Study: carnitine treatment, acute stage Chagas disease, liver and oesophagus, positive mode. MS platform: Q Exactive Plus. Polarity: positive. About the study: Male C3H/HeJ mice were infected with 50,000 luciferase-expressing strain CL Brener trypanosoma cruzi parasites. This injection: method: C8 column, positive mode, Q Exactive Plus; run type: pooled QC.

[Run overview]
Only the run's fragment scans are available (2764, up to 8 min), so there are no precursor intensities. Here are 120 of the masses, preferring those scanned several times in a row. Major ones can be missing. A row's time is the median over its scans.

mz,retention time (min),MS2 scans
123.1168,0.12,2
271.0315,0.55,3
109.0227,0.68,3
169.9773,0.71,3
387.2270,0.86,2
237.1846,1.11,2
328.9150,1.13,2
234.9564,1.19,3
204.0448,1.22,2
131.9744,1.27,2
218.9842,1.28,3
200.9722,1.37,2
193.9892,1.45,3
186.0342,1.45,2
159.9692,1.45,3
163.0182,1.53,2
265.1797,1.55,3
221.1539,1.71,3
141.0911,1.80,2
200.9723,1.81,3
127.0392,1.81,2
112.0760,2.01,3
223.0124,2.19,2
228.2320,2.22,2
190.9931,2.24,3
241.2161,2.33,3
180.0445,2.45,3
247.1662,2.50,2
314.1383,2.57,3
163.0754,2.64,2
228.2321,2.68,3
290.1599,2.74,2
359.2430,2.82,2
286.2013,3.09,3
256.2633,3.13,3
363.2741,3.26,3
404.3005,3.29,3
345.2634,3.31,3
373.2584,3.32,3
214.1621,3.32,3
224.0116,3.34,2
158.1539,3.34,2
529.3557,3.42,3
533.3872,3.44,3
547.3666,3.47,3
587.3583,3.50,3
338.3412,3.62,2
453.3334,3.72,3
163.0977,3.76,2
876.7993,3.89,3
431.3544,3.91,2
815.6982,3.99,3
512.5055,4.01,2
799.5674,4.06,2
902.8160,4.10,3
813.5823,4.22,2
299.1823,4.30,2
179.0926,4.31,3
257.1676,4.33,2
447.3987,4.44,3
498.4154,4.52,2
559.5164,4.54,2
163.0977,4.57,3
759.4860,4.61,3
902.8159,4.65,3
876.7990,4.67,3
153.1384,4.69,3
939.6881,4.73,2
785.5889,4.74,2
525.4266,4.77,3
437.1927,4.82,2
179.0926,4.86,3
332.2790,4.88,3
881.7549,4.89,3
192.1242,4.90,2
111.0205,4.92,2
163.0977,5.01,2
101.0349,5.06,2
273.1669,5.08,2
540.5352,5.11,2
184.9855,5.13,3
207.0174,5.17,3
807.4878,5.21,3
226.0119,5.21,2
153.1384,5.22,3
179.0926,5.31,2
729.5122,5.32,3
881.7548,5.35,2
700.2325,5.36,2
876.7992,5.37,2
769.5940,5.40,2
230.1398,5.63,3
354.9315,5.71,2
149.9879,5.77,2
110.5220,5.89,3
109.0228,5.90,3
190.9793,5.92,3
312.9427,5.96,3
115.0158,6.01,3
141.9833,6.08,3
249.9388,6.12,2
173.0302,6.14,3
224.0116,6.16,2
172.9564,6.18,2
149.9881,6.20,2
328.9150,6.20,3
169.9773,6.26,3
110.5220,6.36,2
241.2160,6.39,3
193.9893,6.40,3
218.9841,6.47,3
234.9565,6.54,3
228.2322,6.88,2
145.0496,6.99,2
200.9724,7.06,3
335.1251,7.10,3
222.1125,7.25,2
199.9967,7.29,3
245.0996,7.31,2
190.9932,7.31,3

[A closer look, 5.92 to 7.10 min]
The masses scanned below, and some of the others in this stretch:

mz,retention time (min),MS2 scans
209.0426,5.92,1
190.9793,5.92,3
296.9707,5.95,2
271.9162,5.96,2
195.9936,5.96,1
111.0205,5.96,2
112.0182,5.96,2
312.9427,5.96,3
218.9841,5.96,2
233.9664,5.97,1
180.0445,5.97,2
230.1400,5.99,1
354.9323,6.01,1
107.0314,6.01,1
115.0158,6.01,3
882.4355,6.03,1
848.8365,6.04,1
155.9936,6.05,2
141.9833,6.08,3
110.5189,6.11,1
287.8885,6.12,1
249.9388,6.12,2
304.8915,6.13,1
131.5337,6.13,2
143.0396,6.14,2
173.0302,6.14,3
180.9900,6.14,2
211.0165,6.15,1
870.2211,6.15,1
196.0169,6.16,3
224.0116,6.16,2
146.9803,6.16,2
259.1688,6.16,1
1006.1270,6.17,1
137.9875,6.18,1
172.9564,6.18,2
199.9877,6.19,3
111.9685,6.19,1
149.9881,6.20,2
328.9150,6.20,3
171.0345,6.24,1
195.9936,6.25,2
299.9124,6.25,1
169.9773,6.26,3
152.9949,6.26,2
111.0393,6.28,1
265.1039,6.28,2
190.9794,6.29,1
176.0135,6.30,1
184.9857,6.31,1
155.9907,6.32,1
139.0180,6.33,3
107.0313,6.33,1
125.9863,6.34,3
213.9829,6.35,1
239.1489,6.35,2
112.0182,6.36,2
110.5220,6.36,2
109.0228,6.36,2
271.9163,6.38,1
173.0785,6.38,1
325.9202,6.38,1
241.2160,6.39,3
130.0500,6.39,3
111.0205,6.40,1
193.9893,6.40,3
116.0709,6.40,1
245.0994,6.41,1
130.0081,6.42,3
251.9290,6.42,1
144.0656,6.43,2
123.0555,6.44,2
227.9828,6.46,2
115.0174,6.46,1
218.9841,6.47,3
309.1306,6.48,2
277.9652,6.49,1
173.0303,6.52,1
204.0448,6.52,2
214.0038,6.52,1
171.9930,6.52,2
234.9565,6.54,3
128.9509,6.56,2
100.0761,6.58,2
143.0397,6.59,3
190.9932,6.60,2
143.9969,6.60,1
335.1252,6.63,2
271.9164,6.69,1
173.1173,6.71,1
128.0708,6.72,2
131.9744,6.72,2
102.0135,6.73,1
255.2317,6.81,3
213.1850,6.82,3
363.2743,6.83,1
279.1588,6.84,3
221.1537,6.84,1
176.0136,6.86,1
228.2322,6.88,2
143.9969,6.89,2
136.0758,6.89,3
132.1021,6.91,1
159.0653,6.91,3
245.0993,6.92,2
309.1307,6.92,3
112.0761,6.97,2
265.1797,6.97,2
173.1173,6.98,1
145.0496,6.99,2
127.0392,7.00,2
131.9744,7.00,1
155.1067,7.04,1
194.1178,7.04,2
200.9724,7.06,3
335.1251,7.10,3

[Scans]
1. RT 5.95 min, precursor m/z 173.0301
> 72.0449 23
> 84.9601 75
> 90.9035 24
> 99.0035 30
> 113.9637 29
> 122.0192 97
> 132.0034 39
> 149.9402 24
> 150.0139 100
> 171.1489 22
Likely inorganic or metal-containing ion. This scan alone may not settle the call.

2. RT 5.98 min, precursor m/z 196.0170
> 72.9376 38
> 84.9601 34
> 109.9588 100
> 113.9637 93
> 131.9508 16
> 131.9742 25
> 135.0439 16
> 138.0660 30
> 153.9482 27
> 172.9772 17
Likely inorganic or metal-containing ion.

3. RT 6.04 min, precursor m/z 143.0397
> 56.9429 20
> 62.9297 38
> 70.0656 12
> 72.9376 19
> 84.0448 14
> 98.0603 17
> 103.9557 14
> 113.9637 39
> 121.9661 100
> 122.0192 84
Likely inorganic or metal-containing ion. This scan alone may not settle the call.

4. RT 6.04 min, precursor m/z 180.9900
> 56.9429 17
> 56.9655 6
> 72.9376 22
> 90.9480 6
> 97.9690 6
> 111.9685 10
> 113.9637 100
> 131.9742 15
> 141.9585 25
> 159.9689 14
Likely inorganic or metal-containing ion.

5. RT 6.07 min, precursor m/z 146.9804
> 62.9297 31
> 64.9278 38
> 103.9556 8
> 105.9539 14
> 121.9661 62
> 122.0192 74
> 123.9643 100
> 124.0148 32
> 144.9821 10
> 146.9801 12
Likely inorganic or metal-containing ion. This scan alone may not settle the call.

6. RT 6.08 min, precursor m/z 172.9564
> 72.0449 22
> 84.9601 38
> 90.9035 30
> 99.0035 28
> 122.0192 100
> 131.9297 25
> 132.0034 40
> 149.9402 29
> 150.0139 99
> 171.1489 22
Likely inorganic or metal-containing ion.

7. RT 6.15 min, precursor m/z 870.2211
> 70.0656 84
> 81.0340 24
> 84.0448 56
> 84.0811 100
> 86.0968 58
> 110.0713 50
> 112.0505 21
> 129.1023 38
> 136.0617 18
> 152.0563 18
Low-mass fragments fit 136.0617 C5H6N5+, 129.1023 C6H13N2O+, 112.0505 C4H6N3O+, 110.0713 C5H8N3+, 86.0968 C5H12N+, 84.0811 C5H10N+, 84.0448 C4H6NO+, 81.0340 C5H5O+, 70.0656 C4H8N+. Possible markers: 136.0617 (protonated adenine), 110.0713 (histidine immonium), 86.0968 (leucine or isoleucine immonium).

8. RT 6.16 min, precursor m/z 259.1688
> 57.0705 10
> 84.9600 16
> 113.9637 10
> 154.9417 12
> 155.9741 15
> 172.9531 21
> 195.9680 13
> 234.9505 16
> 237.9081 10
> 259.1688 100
Tentative composition C17H23O2+.

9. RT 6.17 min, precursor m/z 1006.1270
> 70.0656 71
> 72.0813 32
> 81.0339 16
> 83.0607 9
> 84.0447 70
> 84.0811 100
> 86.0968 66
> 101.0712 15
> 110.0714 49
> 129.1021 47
Low-mass fragments fit 129.1021 C6H13N2O+, 110.0714 C5H8N3+, 101.0712 C4H9N2O+, 86.0968 C5H12N+, 84.0811 C5H10N+, 84.0447 C4H6NO+, 83.0607 C4H7N2+, 81.0339 C5H5O+, 72.0813 C4H10N+, 70.0656 C4H8N+. Possible markers: 110.0714 (histidine immonium), 86.0968 (leucine or isoleucine immonium), 84.0811 (lysine or pipecolate immonium).

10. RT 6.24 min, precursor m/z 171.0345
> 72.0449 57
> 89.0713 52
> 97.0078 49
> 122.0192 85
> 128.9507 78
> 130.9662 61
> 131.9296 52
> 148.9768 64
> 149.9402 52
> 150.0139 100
Reads as iron adduct ion (FeC6H13NO+).

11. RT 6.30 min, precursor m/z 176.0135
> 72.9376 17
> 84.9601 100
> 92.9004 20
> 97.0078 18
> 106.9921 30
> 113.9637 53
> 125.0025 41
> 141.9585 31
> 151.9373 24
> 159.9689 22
Likely inorganic or metal-containing ion.

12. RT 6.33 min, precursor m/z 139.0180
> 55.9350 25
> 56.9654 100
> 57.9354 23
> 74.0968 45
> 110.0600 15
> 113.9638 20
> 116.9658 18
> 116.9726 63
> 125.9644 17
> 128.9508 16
Likely inorganic or metal-containing ion.

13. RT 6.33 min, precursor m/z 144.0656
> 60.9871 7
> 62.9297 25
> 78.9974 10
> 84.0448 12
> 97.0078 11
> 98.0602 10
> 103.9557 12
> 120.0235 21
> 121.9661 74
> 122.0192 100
The ion is C6H10NO3+. This scan alone may not settle the call. Much of the strong signal is not assigned to this ion.

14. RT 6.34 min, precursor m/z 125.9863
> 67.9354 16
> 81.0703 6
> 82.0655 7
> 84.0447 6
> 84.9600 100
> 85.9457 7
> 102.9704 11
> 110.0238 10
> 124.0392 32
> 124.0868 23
No confident match or formula.

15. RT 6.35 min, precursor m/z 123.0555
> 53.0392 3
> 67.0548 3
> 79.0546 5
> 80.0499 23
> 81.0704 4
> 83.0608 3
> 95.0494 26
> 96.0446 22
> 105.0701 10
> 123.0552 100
The ion is C6H7N2O+. Likely class: Pyridines and derivatives.
Annotated peaks:
- 53.0392 C4H5+ (C2H2N2O lost)
- 67.0548 C5H7+ (CN2O lost)
- 80.0499 C5H6N+ (HNCO lost)
- 96.0446 C5H6NO+ (HCN lost)
- 123.0552 precursor

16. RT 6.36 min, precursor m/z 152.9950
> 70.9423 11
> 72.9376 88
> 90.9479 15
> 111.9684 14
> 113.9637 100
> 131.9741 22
Likely inorganic or metal-containing ion.

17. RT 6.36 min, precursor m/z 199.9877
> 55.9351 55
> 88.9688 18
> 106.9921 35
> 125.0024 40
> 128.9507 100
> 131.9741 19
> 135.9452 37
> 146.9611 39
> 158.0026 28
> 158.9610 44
Likely inorganic or metal-containing ion.

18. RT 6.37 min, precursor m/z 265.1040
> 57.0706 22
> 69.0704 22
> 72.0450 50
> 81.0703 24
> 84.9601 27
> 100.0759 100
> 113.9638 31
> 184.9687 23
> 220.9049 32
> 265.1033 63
Tentative composition C12H18NaO5+. This scan alone may not settle the call. Much of the strong signal is not assigned to this ion.

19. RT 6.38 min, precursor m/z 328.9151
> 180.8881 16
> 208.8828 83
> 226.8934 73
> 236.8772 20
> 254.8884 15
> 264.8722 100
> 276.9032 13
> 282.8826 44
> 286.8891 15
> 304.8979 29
Likely inorganic or metal-containing ion.

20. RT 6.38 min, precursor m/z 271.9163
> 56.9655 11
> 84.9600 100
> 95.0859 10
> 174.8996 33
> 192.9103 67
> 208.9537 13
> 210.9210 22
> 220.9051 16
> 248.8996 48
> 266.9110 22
Likely inorganic or metal-containing ion.

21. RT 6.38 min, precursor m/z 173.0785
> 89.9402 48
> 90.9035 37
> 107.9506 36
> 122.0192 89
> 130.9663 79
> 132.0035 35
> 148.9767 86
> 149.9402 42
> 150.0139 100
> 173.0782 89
Tentative composition C6H14NaO4+. This spectrum alone may not be enough to confirm it. Much of the strong signal is not assigned to this ion.

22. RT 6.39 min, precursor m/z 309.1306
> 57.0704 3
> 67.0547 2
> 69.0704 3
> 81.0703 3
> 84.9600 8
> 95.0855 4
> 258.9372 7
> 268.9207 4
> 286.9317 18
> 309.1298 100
Tentative composition C12H17N6O4+. Another ion of the same compound would help confirm this.

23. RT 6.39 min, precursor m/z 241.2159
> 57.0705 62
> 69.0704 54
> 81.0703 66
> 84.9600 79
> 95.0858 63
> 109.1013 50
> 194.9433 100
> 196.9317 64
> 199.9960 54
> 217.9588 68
The ion is C15H29O2+. Much of the strong signal is not assigned to this ion.

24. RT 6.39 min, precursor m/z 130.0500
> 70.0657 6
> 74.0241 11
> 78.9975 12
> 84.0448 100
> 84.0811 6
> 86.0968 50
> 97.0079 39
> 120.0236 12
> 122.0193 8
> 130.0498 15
Likely Pyroglutamic acid, O=C1CCC(C(=O)O)N1 or a close isomer (C5H7NO3, [M+H]+).

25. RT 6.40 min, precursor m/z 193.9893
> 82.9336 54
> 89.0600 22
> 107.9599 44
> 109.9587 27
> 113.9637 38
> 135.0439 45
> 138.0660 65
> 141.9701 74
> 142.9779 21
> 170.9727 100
Likely inorganic or metal-containing ion.

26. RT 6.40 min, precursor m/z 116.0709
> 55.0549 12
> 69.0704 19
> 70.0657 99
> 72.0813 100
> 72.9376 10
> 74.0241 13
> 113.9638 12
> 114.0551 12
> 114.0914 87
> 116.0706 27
C5H10NO2+; most likely C5H9NO2 as [M+H]+. No structure assigned.
Annotated peaks:
- 55.0549 C4H7+ (CH3NO2 lost)
- 70.0657 C4H8N+ (CH2O2 lost)
- 72.0813 C4H10N+ (CO2 lost)
- 74.0241 C2H4NO2+ (C3H6 lost)
- 116.0706 precursor

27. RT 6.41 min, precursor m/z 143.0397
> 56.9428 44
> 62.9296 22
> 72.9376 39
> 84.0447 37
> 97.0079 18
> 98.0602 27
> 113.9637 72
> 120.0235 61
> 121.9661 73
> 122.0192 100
Likely inorganic or metal-containing ion. This scan alone may not settle the call.

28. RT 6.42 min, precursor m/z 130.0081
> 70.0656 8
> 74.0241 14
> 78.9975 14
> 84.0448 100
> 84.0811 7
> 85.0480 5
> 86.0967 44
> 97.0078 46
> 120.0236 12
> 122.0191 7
Unknown.

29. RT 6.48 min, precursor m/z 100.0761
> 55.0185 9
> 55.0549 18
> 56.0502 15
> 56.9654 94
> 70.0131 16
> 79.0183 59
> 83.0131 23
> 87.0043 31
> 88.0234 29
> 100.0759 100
Tentative composition C5H10NO+. This scan alone may not settle the call.

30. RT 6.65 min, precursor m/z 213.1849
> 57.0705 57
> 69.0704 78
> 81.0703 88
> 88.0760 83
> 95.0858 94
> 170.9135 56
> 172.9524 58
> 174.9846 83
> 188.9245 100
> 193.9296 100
Low-mass fragments fit 95.0858 C7H11+, 81.0703 C6H9+, 69.0704 C5H9+, 57.0705 C4H9+.

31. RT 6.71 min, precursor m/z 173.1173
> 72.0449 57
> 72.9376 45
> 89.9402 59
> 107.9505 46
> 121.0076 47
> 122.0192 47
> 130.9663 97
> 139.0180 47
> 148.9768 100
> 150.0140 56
Unknown.

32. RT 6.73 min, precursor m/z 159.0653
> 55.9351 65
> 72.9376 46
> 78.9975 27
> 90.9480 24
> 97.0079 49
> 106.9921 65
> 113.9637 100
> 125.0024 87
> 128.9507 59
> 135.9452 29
Tentative composition C7H11O4+. This spectrum alone may not be enough to confirm it. Much of the strong signal is not assigned to this ion.

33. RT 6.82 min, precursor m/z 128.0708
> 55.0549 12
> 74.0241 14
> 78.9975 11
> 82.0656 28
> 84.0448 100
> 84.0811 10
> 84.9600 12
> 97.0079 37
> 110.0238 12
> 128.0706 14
The ion is C6H10NO2+.
Annotated peaks:
- 55.0549 C4H7+ (C2H3NO2 lost)
- 74.0241 C2H4NO2+ (C4H6 lost)
- 82.0656 C5H8N+ (CH2O2 lost)
- 84.0448 C4H6NO+ (C2H4O lost)
- 84.0811 C5H10N+ (CO2 lost)
- 128.0706 precursor

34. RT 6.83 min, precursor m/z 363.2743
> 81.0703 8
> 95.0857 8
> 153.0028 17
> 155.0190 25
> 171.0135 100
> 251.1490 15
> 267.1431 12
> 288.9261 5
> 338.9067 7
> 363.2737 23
Tentative composition C18H36N4NaO2+. Another ion of the same compound would help confirm this. Much of the strong signal is not assigned to this ion.

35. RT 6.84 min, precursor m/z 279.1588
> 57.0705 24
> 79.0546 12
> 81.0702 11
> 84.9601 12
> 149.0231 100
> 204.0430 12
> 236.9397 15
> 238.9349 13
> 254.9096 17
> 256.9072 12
The ion is C16H23O4+.
Annotated peaks:
- 57.0705 C4H9+
- 79.0546 C6H7+
- 81.0702 C6H9+
- 149.0231 C8H5O3+
Possible structures for C16H22O4 [M+H]+ (probability):
- Octyl hydrogen phthalate, CCCCCCCCOC(=O)c1ccccc1C(=O)O: 7%
- Diisobutyl phthalate, CC(C)COC(=O)c1ccccc1C(=O)OCC(C)C: 5%
- MEHP, CCCCC(CC)COC(=O)c1ccccc1C(=O)O: 5%
- something else: 83%

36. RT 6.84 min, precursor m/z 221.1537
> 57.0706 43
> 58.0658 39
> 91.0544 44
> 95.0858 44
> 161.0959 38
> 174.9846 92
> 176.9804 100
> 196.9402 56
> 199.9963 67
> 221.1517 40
Tentative composition C14H21O2+.

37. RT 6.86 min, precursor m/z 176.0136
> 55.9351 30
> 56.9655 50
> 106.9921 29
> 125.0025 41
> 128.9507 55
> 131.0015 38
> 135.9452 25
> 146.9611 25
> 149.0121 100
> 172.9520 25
No annotation.

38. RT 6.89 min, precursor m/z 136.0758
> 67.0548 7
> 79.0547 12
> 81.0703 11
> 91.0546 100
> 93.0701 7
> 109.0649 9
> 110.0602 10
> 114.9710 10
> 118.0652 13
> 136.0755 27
The ion is C8H10NO+.
Annotated peaks:
- 67.0548 C5H7+ (C3H3NO lost)
- 79.0547 C6H7+ (C2H3NO lost)
- 81.0703 C6H9+ (C2HNO lost)
- 91.0546 C7H7+ (CH3NO lost)
- 93.0701 C7H9+ (HNCO lost)
- 109.0649 C7H9O+ (HCN lost)
- 110.0602 C6H8NO+ (C2H2 lost)
- 118.0652 C8H8N+ (H2O lost)
- 136.0755 precursor

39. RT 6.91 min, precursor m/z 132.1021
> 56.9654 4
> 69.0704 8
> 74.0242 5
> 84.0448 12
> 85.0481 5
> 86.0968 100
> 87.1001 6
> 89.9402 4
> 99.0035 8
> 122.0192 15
C6H14NO2+; most likely C6H13NO2 as [M+H]+. No structure assigned. Likely class: Carboxylic acids and derivatives.
Annotated peaks:
- 69.0704 C5H9+ (CH5NO2 lost)
- 74.0242 C2H4NO2+ (C4H10 lost)
- 84.0448 C4H6NO+
- 86.0968 C5H12N+ (CH2O2 lost)
Possible structures for C6H13NO2 [M+H]+ (probability):
- Leucine, CC(C)CC(N)C(=O)O: 19%
- Isoleucine, CCC(C)C(N)C(=O)O: 13%
- something else: 68%

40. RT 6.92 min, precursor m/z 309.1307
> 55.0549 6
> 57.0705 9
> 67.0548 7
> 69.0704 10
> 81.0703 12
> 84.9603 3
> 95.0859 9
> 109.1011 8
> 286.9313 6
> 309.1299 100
The ion is C12H17N6O4+. Another ion of the same compound would help confirm this.
Annotated peaks:
- 55.0549 C4H7+
- 57.0705 C4H9+
- 67.0548 C5H7+
- 69.0704 C5H9+
- 81.0703 C6H9+
- 95.0859 C7H11+
- 109.1011 C8H13+
- 309.1299 precursor

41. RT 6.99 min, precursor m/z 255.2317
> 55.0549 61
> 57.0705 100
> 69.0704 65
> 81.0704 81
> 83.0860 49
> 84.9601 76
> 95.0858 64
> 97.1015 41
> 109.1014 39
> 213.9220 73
The ion is C16H31O2+.
Annotated peaks:
- 55.0549 C4H7+
- 57.0705 C4H9+
- 69.0704 C5H9+
- 81.0704 C6H9+
- 83.0860 C6H11+
- 95.0858 C7H11+
- 97.1015 C7H13+
- 109.1014 C8H13+

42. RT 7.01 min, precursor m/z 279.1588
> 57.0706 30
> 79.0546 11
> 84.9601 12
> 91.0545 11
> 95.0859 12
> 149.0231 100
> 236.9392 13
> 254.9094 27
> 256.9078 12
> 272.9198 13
The ion is C16H23O4+.
Annotated peaks:
- 57.0706 C4H9+
- 79.0546 C6H7+
- 91.0545 C7H7+
- 95.0859 C7H11+
- 149.0231 C8H5O3+
Possible structures for C16H22O4 [M+H]+ (probability):
- Octyl hydrogen phthalate, CCCCCCCCOC(=O)c1ccccc1C(=O)O: 7%
- Diisobutyl phthalate, CC(C)COC(=O)c1ccccc1C(=O)OCC(C)C: 3%
- something else: 90%

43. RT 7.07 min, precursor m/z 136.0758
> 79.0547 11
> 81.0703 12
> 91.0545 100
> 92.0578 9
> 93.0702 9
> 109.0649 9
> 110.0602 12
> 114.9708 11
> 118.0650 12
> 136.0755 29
The ion is C8H10NO+.
Annotated peaks:
- 79.0547 C6H7+ (C2H3NO lost)
- 81.0703 C6H9+ (C2HNO lost)
- 91.0545 C7H7+ (CH3NO lost)
- 93.0702 C7H9+ (HNCO lost)
- 109.0649 C7H9O+ (HCN lost)
- 110.0602 C6H8NO+ (C2H2 lost)
- 118.0650 C8H8N+ (H2O lost)
- 136.0755 precursor

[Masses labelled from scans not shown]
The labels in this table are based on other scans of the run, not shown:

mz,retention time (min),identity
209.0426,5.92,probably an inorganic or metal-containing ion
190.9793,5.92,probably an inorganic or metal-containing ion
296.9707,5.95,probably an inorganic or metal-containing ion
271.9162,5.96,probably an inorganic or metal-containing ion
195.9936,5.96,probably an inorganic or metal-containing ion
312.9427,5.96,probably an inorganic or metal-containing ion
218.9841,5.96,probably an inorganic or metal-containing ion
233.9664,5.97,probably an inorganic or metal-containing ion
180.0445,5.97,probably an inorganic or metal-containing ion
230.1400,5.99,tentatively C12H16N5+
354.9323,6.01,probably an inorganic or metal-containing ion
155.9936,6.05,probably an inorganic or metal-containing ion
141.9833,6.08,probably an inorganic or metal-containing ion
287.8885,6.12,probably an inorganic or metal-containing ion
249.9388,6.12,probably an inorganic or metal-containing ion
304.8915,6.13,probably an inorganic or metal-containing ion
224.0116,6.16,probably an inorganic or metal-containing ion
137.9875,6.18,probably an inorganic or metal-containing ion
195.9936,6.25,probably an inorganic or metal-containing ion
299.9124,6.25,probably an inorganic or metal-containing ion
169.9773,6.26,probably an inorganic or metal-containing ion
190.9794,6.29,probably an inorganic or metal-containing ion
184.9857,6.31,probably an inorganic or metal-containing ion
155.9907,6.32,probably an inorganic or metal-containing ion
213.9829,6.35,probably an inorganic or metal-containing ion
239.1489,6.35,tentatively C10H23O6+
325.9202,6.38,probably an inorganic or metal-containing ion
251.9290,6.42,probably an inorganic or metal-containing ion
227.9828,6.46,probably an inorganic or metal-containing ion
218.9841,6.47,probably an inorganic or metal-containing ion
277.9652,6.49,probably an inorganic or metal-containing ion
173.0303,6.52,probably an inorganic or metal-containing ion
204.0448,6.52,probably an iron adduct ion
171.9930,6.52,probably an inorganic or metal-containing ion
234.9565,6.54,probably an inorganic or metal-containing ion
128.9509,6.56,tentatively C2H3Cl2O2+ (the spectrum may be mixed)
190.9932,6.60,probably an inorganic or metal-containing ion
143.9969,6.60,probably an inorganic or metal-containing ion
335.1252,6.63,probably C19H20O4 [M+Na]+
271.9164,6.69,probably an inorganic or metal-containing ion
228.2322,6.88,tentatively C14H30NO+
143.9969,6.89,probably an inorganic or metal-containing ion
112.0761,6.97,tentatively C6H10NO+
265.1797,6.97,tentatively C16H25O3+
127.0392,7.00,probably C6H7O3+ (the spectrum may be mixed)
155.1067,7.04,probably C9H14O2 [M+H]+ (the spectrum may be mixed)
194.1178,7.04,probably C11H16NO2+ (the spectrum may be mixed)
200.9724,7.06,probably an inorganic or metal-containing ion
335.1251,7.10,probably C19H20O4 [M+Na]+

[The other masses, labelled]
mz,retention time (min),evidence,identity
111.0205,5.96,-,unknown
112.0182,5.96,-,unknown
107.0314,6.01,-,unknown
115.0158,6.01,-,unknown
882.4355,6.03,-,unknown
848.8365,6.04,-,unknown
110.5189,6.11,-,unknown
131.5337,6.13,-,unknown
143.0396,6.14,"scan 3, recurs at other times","probably an inorganic or metal-containing ion (perhaps background, or a peak's tail)"
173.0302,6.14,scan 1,probably an inorganic or metal-containing ion
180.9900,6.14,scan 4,probably an inorganic or metal-containing ion
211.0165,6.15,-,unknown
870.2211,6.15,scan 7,unknown
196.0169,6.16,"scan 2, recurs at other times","probably an inorganic or metal-containing ion (perhaps background, or a peak's tail)"
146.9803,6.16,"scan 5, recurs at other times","probably an inorganic or metal-containing ion (perhaps background, or a peak's tail)"
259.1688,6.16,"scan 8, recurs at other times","tentatively C17H23O2+ (perhaps background, or a peak's tail)"
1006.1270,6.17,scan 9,unknown
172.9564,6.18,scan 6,probably an inorganic or metal-containing ion
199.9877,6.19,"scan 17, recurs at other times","probably an inorganic or metal-containing ion (perhaps background, or a peak's tail)"
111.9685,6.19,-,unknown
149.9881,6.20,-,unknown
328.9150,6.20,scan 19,probably an inorganic or metal-containing ion
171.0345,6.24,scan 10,probably an iron adduct ion
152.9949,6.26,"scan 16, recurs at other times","probably an inorganic or metal-containing ion (perhaps background, or a peak's tail)"
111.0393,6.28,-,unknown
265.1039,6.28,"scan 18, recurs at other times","tentatively C12H18NaO5+ (the spectrum may be mixed) (perhaps background, or a peak's tail)"
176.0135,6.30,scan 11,probably an inorganic or metal-containing ion
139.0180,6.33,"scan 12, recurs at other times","probably an inorganic or metal-containing ion (perhaps background, or a peak's tail)"
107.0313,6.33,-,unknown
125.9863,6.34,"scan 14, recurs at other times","unknown (perhaps background, or a peak's tail)"
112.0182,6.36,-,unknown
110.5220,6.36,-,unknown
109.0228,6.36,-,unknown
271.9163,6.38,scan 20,probably an inorganic or metal-containing ion
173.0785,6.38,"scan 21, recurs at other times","tentatively C6H14NaO4+ (the spectrum may be mixed) (perhaps background, or a peak's tail)"
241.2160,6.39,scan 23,probably C15H29O2+ (the spectrum may be mixed)
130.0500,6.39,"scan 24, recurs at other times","likely Pyroglutamic acid or an isomer, C5H7NO3 [M+H]+ (perhaps background, or a peak's tail)"
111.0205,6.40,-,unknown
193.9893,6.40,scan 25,probably an inorganic or metal-containing ion
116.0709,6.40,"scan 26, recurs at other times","probably C5H9NO2 [M+H]+ (perhaps background, or a peak's tail)"
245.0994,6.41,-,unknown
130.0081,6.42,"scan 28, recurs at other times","unknown (perhaps background, or a peak's tail)"
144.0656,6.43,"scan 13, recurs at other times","probably C6H10NO3+ (the spectrum may be mixed) (perhaps background, or a peak's tail)"
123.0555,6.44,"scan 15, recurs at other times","C6H7N2O+ (perhaps background, or a peak's tail)"
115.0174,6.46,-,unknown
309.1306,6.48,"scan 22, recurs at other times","tentatively C12H17N6O4+ (perhaps background, or a peak's tail)"
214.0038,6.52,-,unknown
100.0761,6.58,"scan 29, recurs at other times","tentatively C5H10NO+ (perhaps background, or a peak's tail)"
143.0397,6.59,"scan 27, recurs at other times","probably an inorganic or metal-containing ion (perhaps background, or a peak's tail)"
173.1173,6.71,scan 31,unknown
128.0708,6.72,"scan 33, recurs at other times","C6H10NO2+ (perhaps background, or a peak's tail)"
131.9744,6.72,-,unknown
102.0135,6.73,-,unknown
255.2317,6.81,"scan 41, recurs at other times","C16H31O2+ (perhaps background, or a peak's tail)"
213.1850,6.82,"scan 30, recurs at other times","unknown (perhaps background, or a peak's tail)"
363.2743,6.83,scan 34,tentatively C18H36N4NaO2+ (the spectrum may be mixed)
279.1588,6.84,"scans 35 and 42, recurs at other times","C16H23O4+ (perhaps background, or a peak's tail)"
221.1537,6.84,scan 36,tentatively C14H21O2+
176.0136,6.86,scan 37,unknown
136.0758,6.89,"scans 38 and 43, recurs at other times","C8H10NO+ (perhaps background, or a peak's tail)"
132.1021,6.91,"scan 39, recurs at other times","probably C6H13NO2 [M+H]+ (perhaps background, or a peak's tail)"
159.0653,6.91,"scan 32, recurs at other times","tentatively C7H11O4+ (the spectrum may be mixed) (perhaps background, or a peak's tail)"
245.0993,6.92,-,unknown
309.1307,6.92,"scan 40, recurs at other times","probably C12H17N6O4+ (perhaps background, or a peak's tail)"
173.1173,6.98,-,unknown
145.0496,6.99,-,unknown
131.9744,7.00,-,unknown